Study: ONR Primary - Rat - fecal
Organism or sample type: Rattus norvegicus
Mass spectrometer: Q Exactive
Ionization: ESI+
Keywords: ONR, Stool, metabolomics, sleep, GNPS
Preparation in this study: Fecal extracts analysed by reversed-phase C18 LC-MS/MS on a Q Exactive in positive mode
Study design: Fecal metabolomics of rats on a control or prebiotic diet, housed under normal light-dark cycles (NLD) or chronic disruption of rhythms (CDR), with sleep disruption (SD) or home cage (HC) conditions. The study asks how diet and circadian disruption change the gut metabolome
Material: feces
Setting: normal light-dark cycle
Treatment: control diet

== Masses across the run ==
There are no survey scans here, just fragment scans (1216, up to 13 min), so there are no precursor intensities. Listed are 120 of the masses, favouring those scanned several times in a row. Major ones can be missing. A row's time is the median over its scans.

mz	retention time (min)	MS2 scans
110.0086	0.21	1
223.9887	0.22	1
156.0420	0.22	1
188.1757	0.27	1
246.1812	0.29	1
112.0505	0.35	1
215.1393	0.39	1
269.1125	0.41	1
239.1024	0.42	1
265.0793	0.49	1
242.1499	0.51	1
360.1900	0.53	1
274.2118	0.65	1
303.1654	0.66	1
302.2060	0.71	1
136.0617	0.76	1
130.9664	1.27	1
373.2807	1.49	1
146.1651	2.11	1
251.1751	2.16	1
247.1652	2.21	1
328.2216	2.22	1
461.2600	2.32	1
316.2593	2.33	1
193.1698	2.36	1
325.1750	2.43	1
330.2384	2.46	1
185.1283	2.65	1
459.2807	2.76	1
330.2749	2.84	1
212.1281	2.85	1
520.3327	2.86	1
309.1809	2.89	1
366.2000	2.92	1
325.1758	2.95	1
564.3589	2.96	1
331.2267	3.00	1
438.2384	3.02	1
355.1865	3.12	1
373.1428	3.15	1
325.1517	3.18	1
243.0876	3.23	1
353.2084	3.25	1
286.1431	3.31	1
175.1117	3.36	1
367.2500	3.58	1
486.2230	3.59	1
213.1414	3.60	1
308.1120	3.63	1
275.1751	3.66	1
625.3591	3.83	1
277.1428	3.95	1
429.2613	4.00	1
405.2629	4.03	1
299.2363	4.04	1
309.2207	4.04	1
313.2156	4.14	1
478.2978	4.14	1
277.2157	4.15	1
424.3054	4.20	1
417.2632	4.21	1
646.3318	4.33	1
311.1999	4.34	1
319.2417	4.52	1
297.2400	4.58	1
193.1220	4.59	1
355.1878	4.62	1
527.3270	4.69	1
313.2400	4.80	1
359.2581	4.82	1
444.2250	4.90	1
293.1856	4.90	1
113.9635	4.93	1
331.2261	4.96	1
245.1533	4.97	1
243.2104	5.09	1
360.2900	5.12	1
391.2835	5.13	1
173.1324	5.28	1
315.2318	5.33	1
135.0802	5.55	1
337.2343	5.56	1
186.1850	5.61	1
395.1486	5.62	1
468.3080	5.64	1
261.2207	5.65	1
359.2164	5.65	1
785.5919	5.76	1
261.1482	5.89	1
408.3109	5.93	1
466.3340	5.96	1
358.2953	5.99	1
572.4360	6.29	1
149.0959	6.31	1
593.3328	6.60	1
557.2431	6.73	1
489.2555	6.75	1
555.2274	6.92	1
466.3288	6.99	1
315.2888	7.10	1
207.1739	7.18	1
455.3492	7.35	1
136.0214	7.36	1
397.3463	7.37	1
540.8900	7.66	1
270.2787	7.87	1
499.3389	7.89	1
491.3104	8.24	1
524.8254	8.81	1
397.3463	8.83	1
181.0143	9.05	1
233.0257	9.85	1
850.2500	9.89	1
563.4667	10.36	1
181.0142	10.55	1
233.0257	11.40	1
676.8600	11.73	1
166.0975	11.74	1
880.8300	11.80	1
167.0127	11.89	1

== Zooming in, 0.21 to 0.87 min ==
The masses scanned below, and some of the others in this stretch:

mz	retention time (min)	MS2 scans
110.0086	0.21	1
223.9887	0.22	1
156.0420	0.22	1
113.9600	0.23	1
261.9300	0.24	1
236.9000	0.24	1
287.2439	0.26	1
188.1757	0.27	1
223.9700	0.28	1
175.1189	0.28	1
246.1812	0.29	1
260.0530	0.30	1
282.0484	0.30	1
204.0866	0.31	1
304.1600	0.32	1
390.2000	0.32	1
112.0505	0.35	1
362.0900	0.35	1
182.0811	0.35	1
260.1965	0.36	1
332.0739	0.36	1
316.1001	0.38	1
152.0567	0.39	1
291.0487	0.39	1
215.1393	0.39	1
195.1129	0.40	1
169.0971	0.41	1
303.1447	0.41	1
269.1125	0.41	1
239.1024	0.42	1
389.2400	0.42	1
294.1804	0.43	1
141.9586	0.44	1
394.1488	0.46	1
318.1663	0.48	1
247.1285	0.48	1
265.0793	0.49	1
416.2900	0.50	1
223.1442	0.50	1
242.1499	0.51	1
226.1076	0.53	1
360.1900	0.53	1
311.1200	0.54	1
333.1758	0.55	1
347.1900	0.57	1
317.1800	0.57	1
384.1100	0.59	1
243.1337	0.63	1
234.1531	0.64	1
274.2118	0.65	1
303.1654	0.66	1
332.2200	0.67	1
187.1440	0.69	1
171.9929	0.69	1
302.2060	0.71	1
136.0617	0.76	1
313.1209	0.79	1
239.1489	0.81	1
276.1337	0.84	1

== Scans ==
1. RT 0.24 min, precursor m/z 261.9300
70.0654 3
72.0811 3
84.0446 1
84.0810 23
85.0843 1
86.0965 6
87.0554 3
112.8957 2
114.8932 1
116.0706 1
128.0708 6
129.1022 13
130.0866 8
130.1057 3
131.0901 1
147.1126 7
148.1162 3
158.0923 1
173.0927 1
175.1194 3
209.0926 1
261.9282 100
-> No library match. No formula scored well.

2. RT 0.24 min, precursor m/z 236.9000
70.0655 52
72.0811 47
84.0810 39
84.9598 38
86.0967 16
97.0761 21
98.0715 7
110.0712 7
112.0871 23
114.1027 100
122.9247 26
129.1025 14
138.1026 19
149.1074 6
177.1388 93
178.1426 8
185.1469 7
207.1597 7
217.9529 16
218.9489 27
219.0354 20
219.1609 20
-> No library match. No formula scored well.

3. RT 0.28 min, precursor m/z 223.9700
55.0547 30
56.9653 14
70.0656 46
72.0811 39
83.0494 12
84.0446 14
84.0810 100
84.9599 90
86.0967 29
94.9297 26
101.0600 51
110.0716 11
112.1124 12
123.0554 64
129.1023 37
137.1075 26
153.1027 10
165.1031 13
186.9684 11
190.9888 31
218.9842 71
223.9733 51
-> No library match. No formula scored well.

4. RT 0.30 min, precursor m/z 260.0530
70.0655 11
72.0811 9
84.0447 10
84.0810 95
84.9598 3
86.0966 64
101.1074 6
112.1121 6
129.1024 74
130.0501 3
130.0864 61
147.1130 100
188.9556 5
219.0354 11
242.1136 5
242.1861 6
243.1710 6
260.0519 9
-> Ion formula probably C11H11NNaO5+. This ion alone may not settle the call. Some main peaks are unassigned, so the spectrum may be mixed.

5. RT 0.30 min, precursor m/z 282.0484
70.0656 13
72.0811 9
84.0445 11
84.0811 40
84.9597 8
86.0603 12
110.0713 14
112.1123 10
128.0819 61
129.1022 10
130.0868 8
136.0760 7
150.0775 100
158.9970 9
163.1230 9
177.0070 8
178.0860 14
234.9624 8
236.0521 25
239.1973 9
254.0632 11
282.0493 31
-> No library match. No formula scored well. Fragments with one fitting formula: 150.0775 C6H8N5+, 130.0868 C6H12NO2+, 129.1022 C6H13N2O+, 128.0819 C5H10N3O+, 110.0713 C5H8N3+, 86.0603 C4H8NO+, 84.0445 C4H6NO+, 72.0811 C4H10N+, 70.0656 C4H8N+.

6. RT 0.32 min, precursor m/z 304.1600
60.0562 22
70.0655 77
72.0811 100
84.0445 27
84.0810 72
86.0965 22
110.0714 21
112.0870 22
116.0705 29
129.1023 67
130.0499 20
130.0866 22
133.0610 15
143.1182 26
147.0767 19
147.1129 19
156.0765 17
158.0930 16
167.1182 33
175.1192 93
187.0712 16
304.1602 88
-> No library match. Formula candidates: C11H22N5O5+ 0.82. Top candidate: [M+H]+ of C11H21N5O5. If C11H22N5O5+: peaks explained: 187.0712 C7H11N2O4+, 175.1192 C6H15N4O2+, 167.1182 C9H15N2O+, 158.0930 C6H12N3O2+, 156.0765 C6H10N3O2+, 147.1129 C6H15N2O2+, 147.0767 C5H11N2O3+, 143.1182 C7H15N2O+, 133.0610 C4H9N2O3+, 130.0866 C6H12NO2+, 130.0499 C5H8NO3+, 129.1023 C6H13N2O+, 116.0705 C5H10NO2+, 112.0870 C5H10N3+, 110.0714 C5H8N3+, 86.0965 C5H12N+, 84.0810 C5H10N+, 84.0445 C4H6NO+, 72.0811 C4H10N+, 70.0655 C4H8N+.

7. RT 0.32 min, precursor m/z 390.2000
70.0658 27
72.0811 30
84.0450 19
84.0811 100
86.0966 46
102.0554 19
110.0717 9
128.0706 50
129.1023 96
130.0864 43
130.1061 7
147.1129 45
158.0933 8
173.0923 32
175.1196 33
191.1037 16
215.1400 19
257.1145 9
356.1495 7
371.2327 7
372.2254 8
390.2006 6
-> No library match. No formula scored well. Fragments with one fitting formula: 173.0923 C7H13N2O3+, 147.1129 C6H15N2O2+, 130.0864 C6H12NO2+, 129.1023 C6H13N2O+, 128.0706 C6H10NO2+, 102.0554 C4H8NO2+, 86.0966 C5H12N+, 84.0811 C5H10N+, 84.0450 C4H6NO+, 72.0811 C4H10N+, 70.0658 C4H8N+. Often a marker: 86.0966 (leucine or isoleucine immonium), 84.0811 (lysine or pipecolate immonium), 84.0450 (glutamate or glutamine fragment); isomers are possible.

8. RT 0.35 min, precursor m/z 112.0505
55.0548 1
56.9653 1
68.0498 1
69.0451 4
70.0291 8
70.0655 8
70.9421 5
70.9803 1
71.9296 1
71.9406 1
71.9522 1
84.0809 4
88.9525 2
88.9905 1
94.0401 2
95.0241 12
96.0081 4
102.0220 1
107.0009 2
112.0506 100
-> The ion is C4H6N3O+. This scan alone may not settle the call.

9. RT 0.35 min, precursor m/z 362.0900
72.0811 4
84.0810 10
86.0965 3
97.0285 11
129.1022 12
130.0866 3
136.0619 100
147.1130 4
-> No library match. No formula scored well. Fragments with one fitting formula: 136.0619 C5H6N5+, 129.1022 C6H13N2O+, 97.0285 C5H5O2+, 84.0810 C5H10N+. Often a marker: 136.0619 (protonated adenine); isomers are possible.

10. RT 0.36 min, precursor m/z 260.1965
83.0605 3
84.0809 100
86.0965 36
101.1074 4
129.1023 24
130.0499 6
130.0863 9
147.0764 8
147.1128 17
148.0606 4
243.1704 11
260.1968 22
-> [M+H]+ of C12H25N3O3: H-Lys-Leu-OH, CC(C)CC(NC(=O)C(N)CCCCN)C(=O)O, or an isomer much like it. Likely class: Carboxylic acids and derivatives.
Candidates for C12H25N3O3 [M+H]+, with the chance of each:
  H-Lys-Leu-OH, CC(C)CC(NC(=O)C(N)CCCCN)C(=O)O: 39%
  Lysyl-Isoleucine, CCC(C)C(NC(=O)C(N)CCCCN)C(=O)O: 4%
  not listed: 57%
Assigned peaks:
  84.0809 C5H10N+
  86.0965 C5H12N+
  101.1074 C5H13N2+
  129.1023 C6H13N2O+
  130.0499 C5H8NO3+
  130.0863 C6H12NO2+
  147.0764 C5H11N2O3+
  147.1128 C6H15N2O2+
  243.1704 C12H23N2O3+ (NH3 lost)
  260.1968 C12H26N3O3+ (precursor)

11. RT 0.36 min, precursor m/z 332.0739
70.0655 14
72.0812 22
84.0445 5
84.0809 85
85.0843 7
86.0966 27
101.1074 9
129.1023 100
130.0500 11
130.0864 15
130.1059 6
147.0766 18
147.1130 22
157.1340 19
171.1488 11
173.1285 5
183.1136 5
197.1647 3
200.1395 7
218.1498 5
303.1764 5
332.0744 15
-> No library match. No formula scored well. Fragments with one fitting formula: 147.0766 C5H11N2O3+, 130.0864 C6H12NO2+, 130.0500 C5H8NO3+, 129.1023 C6H13N2O+, 101.1074 C5H13N2+, 86.0966 C5H12N+, 84.0809 C5H10N+, 72.0812 C4H10N+, 70.0655 C4H8N+. Often a marker: 86.0966 (leucine or isoleucine immonium), 84.0809 (lysine or pipecolate immonium); isomers are possible.

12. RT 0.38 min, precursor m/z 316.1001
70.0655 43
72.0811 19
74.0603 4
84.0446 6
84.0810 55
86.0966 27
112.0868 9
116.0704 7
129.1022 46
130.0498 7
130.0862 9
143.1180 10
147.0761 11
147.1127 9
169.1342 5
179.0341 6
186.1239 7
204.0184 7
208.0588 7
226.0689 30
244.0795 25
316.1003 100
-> [M+Na]+ of C11H19NO8, probably N-Acetylmuramic Acid, CC(=O)NC1C(O)OC(CO)C(O)C1OC(C)C(=O)O.
Candidates for C11H19NO8 [M+Na]+, with the chance of each:
  N-Acetylmuramic Acid, CC(=O)NC1C(O)OC(CO)C(O)C1OC(C)C(=O)O: 85%
  not listed: 15%
Assigned peaks:
  70.0655 C4H8N+
  72.0811 C4H10N+
  74.0603 C3H8NO+
  84.0446 C4H6NO+
  84.0810 C5H10N+
  86.0966 C5H12N+
  116.0704 C5H10NO2+
  130.0498 C5H8NO3+
  130.0862 C6H12NO2+
  179.0341 C9H7O4+
  208.0588 C8H11NNaO4+
  226.0689 C8H13NNaO5+ (C3H6O3 lost)
  244.0795 C8H15NNaO6+ (C3H4O2 lost)
  316.1003 C11H19NNaO8+ (precursor)

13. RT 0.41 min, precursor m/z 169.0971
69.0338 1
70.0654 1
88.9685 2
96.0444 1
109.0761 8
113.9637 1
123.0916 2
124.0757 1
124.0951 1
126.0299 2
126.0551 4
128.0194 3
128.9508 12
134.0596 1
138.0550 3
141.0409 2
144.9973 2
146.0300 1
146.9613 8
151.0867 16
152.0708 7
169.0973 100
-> Ion formula probably C8H13N2O2+.
Assigned peaks:
  69.0338 C4H5O+
  70.0654 C4H8N+ (C4H5NO2 lost)
  96.0444 C5H6NO+ (C3H7NO lost)
  109.0761 C6H9N2+ (C2H4O2 lost)
  123.0916 C7H11N2+ (CH2O2 lost)
  124.0757 C7H10NO+ (CH3NO lost)
  126.0551 C6H8NO2+ (C2H5N lost)
  138.0550 C7H8NO2+ (CH5N lost)
  151.0867 C8H11N2O+ (H2O lost)
  152.0708 C8H10NO2+ (NH3 lost)
  169.0973 C8H13N2O2+ (precursor)

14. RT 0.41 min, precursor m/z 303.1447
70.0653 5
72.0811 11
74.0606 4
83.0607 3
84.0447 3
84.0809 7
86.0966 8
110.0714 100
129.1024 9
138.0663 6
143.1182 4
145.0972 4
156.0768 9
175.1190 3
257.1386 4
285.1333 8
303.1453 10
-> Tentatively Histidinyl-Phenylalanine, NC(Cc1cnc[nH]1)C(=O)NC(Cc1ccccc1)C(=O)O or a related isomer (C15H18N4O3, [M+H]+).
Candidates for C15H18N4O3 [M+H]+, with the chance of each:
  Histidinyl-Phenylalanine, NC(Cc1cnc[nH]1)C(=O)NC(Cc1ccccc1)C(=O)O: 34%
  Phe-his, NC(Cc1ccccc1)C(=O)NC(Cc1cnc[nH]1)C(=O)O: 5%
  not listed: 61%
Assigned peaks:
  70.0653 C4H8N+
  72.0811 C4H10N+
  74.0606 C3H8NO+
  84.0809 C5H10N+
  86.0966 C5H12N+
  110.0714 C5H8N3+
  129.1024 C6H13N2O+
  138.0663 C6H8N3O+
  143.1182 C7H15N2O+
  156.0768 C6H10N3O2+
  303.1453 C15H19N4O3+ (precursor)

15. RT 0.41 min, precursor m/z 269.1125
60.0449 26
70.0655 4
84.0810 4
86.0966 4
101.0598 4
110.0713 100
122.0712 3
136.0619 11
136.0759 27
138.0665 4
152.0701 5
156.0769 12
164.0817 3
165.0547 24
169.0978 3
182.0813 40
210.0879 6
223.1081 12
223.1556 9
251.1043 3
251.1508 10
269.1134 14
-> Tentatively Ser-Tyr, NC(CO)C(=O)NC(Cc1ccc(O)cc1)C(=O)O or a related isomer (C12H16N2O5, [M+H]+).
Assigned peaks:
  60.0449 C2H6NO+
  84.0810 C5H10N+
  86.0966 C5H12N+
  136.0759 C8H10NO+
  152.0701 C8H10NO2+
  165.0547 C9H9O3+
  182.0813 C9H12NO3+ (C3H5NO2 lost)
  223.1081 C11H15N2O3+ (CH2O2 lost)
  269.1134 C12H17N2O5+ (precursor)

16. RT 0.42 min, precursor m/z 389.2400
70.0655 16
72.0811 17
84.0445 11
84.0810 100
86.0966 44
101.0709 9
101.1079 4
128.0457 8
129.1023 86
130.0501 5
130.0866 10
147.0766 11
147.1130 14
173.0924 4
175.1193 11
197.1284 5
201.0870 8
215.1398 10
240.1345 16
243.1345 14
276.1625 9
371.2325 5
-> Likely formula C17H32N4O6 ([M+H]+, ion C17H33N4O6+).
Candidates for C17H32N4O6 [M+H]+, with the chance of each:
  Lys-Glu-Ile, CCC(C)C(NC(=O)C(CCC(=O)O)NC(=O)C(N)CCCCN)C(=O)O: 8%
  Lys-Glu-Leu, CC(C)CC(NC(=O)C(CCC(=O)O)NC(=O)C(N)CCCCN)C(=O)O: 8%
  not listed: 84%
Assigned peaks:
  70.0655 C4H8N+
  72.0811 C4H10N+
  84.0445 C4H6NO+
  84.0810 C5H10N+
  86.0966 C5H12N+
  101.0709 C4H9N2O+
  128.0457 C4H6N3O2+
  129.1023 C6H13N2O+
  130.0501 C5H8NO3+
  130.0866 C6H12NO2+
  147.0766 C5H11N2O3+
  147.1130 C6H15N2O2+
  175.1193 C6H15N4O2+
  197.1284 C10H17N2O2+
  201.0870 C8H13N2O4+
  215.1398 C10H19N2O3+
  240.1345 C11H18N3O3+
  243.1345 C11H19N2O4+

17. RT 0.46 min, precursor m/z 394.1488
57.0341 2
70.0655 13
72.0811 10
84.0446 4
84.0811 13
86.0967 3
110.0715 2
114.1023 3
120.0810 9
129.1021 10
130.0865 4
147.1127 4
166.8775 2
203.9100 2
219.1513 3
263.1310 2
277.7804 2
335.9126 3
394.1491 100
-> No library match. No formula scored well. Fragments with one fitting formula: 147.1127 C6H15N2O2+, 130.0865 C6H12NO2+, 129.1021 C6H13N2O+, 120.0810 C8H10N+, 114.1023 C5H12N3+, 110.0715 C5H8N3+, 86.0967 C5H12N+, 84.0811 C5H10N+, 84.0446 C4H6NO+, 72.0811 C4H10N+, 70.0655 C4H8N+, 57.0341 C3H5O+. Often a marker: 120.0810 (phenylalanine immonium), 110.0715 (histidine immonium), 86.0967 (leucine or isoleucine immonium); isomers are possible.

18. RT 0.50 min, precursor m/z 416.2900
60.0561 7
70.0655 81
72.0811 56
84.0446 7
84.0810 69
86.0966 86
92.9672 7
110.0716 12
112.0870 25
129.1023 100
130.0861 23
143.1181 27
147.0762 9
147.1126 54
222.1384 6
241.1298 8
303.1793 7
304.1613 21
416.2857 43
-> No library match. Formula candidates: C24H38N3O3+ 0.78. Top candidate: [M+H]+ of C24H37N3O3. If C24H38N3O3+: peaks explained: 147.1126 C6H15N2O2+, 147.0762 C5H11N2O3+, 143.1181 C7H15N2O+, 130.0861 C6H12NO2+, 129.1023 C6H13N2O+, 112.0870 C5H10N3+, 110.0716 C5H8N3+, 86.0966 C5H12N+, 84.0810 C5H10N+, 84.0446 C4H6NO+, 72.0811 C4H10N+, 70.0655 C4H8N+.

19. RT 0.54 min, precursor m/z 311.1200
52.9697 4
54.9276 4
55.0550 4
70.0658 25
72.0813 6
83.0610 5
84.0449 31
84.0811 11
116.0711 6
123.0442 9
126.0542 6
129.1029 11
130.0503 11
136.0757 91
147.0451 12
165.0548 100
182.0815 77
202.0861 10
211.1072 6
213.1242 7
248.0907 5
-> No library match. No formula scored well. Fragments with one fitting formula: 136.0757 C8H10NO+, 130.0503 C5H8NO3+, 129.1029 C6H13N2O+, 123.0442 C7H7O2+, 116.0711 C5H10NO2+, 84.0811 C5H10N+, 84.0449 C4H6NO+, 83.0610 C4H7N2+, 72.0813 C4H10N+, 70.0658 C4H8N+. Often a marker: 136.0757 (tyrosine immonium), 84.0449 (glutamate or glutamine fragment), 70.0658 (proline immonium); isomers are possible.

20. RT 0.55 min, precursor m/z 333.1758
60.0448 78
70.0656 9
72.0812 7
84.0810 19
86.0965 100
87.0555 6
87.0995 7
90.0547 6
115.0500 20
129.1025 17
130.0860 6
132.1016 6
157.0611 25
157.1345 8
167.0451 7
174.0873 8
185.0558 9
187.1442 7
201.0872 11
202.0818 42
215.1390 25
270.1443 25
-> Tentatively Leu-Asn-Ser, CC(C)CC(N)C(=O)NC(CC(N)=O)C(=O)NC(CO)C(=O)O or a related isomer (C13H24N4O6, [M+H]+).
Assigned peaks:
  60.0448 C2H6NO+
  70.0656 C4H8N+
  72.0812 C4H10N+
  84.0810 C5H10N+
  86.0965 C5H12N+
  87.0555 C3H7N2O+
  90.0547 C3H8NO2+
  115.0500 C4H7N2O2+
  129.1025 C6H13N2O+
  130.0860 C6H12NO2+
  132.1016 C6H14NO2+
  157.0611 C6H9N2O3+
  157.1345 C8H17N2O+
  167.0451 C7H7N2O3+
  174.0873 C6H12N3O3+
  185.0558 C7H9N2O4+
  187.1442 C9H19N2O2+
  201.0872 C8H13N2O4+
  202.0818 C7H12N3O4+
  215.1390 C10H19N2O3+
  270.1443 C12H20N3O4+ (CH5NO2 lost)

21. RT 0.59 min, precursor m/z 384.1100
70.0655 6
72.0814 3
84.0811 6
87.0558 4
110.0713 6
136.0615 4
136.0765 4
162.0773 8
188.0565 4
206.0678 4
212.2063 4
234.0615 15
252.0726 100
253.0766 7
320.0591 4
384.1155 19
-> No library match. No formula scored well. Fragments with one fitting formula: 162.0773 C7H8N5+, 110.0713 C5H8N3+, 84.0811 C5H10N+, 70.0655 C4H8N+.

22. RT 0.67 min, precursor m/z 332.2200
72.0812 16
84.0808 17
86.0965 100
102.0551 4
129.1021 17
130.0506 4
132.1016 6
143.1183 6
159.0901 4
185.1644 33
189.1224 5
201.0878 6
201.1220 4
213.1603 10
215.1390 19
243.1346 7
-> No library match. No formula scored well. Fragments with one fitting formula: 143.1183 C7H15N2O+, 129.1021 C6H13N2O+, 86.0965 C5H12N+, 84.0808 C5H10N+, 72.0812 C4H10N+. Often a marker: 86.0965 (leucine or isoleucine immonium), 84.0808 (lysine or pipecolate immonium); isomers are possible.

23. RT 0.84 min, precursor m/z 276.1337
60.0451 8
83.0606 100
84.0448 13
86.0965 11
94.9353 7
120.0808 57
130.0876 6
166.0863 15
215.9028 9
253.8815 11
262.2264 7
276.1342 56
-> Tentatively Gln-Phe, NC(=O)CCC(N)C(=O)NC(Cc1ccccc1)C(=O)O or a related isomer (C14H19N3O4, [M+H-H2O]+).
Assigned peaks:
  60.0451 C2H6NO+
  83.0606 C4H7N2+
  84.0448 C4H6NO+
  86.0965 C5H12N+
  120.0808 C8H10N+
  166.0863 C9H12NO2+
  276.1342 C14H18N3O3+ (precursor)

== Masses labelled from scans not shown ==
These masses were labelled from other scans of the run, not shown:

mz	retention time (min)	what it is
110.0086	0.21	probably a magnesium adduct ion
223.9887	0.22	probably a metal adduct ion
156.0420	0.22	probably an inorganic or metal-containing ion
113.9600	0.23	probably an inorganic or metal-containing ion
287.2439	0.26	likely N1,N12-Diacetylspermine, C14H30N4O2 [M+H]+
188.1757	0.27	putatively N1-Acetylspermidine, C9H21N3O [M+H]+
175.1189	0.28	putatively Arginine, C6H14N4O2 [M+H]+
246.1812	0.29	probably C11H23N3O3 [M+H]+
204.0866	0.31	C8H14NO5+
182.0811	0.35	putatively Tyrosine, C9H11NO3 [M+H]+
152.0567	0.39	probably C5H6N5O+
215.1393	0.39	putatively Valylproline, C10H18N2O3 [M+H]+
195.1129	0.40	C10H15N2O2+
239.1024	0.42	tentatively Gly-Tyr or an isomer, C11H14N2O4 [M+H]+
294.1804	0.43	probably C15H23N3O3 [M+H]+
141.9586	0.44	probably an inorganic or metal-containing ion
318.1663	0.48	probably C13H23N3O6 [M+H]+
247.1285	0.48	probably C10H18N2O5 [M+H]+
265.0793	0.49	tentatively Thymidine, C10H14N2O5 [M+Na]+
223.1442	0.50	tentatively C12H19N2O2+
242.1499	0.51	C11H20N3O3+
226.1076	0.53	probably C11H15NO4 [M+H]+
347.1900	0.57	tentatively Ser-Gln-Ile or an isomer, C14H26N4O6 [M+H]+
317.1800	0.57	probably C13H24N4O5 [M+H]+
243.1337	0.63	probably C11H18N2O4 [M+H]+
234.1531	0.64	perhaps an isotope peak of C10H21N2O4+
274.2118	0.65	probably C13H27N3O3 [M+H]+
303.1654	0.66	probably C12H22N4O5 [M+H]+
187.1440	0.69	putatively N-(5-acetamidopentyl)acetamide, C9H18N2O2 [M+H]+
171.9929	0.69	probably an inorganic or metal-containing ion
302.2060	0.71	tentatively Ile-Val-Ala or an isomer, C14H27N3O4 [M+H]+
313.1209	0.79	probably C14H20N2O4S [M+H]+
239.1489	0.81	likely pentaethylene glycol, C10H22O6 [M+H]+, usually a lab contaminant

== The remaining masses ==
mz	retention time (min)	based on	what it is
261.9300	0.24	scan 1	unlabelled
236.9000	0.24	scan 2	unlabelled
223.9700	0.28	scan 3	unlabelled
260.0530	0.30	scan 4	tentatively C11H11NNaO5+ (the spectrum may be mixed)
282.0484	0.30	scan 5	unlabelled
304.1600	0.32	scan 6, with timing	probably [M+2Na-H]+ of the molecule that gives 260.1965 (H-Lys-Leu-OH or an isomer)
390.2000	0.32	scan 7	unlabelled
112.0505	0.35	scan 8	probably C4H6N3O+
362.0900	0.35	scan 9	unlabelled
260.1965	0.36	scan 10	H-Lys-Leu-OH or an isomer, C12H25N3O3 [M+H]+
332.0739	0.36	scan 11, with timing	probably [M+K]+ of the molecule that gives 316.1001 (likely N-Acetylmuramic Acid)
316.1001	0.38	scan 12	likely N-Acetylmuramic Acid, C11H19NO8 [M+Na]+
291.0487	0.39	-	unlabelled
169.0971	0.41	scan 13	tentatively C8H13N2O2+
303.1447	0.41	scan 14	tentatively Histidinyl-Phenylalanine or an isomer, C15H18N4O3 [M+H]+
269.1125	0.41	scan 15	tentatively Ser-Tyr or an isomer, C12H16N2O5 [M+H]+
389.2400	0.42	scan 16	probably C17H32N4O6 [M+H]+
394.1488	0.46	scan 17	unlabelled
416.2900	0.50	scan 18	unlabelled
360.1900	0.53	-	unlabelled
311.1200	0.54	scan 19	unlabelled
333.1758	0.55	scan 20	tentatively Leu-Asn-Ser or an isomer, C13H24N4O6 [M+H]+
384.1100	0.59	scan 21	unlabelled
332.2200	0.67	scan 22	unlabelled
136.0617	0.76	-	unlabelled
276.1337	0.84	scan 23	tentatively Gln-Phe or an isomer, C14H19N3O4 [M+H-H2O]+

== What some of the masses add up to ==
- At 0.36 min, 2 masses probably come from one molecule, H-Lys-Leu-OH or an isomer (C12H25N3O3): 260.1965 [M+H]+ and 304.1600 [M+2Na-H]+.
- At 0.38 min, 2 masses probably come from one molecule, likely N-Acetylmuramic Acid (C11H19NO8): 316.1001 [M+Na]+ and 332.0739 [M+K]+.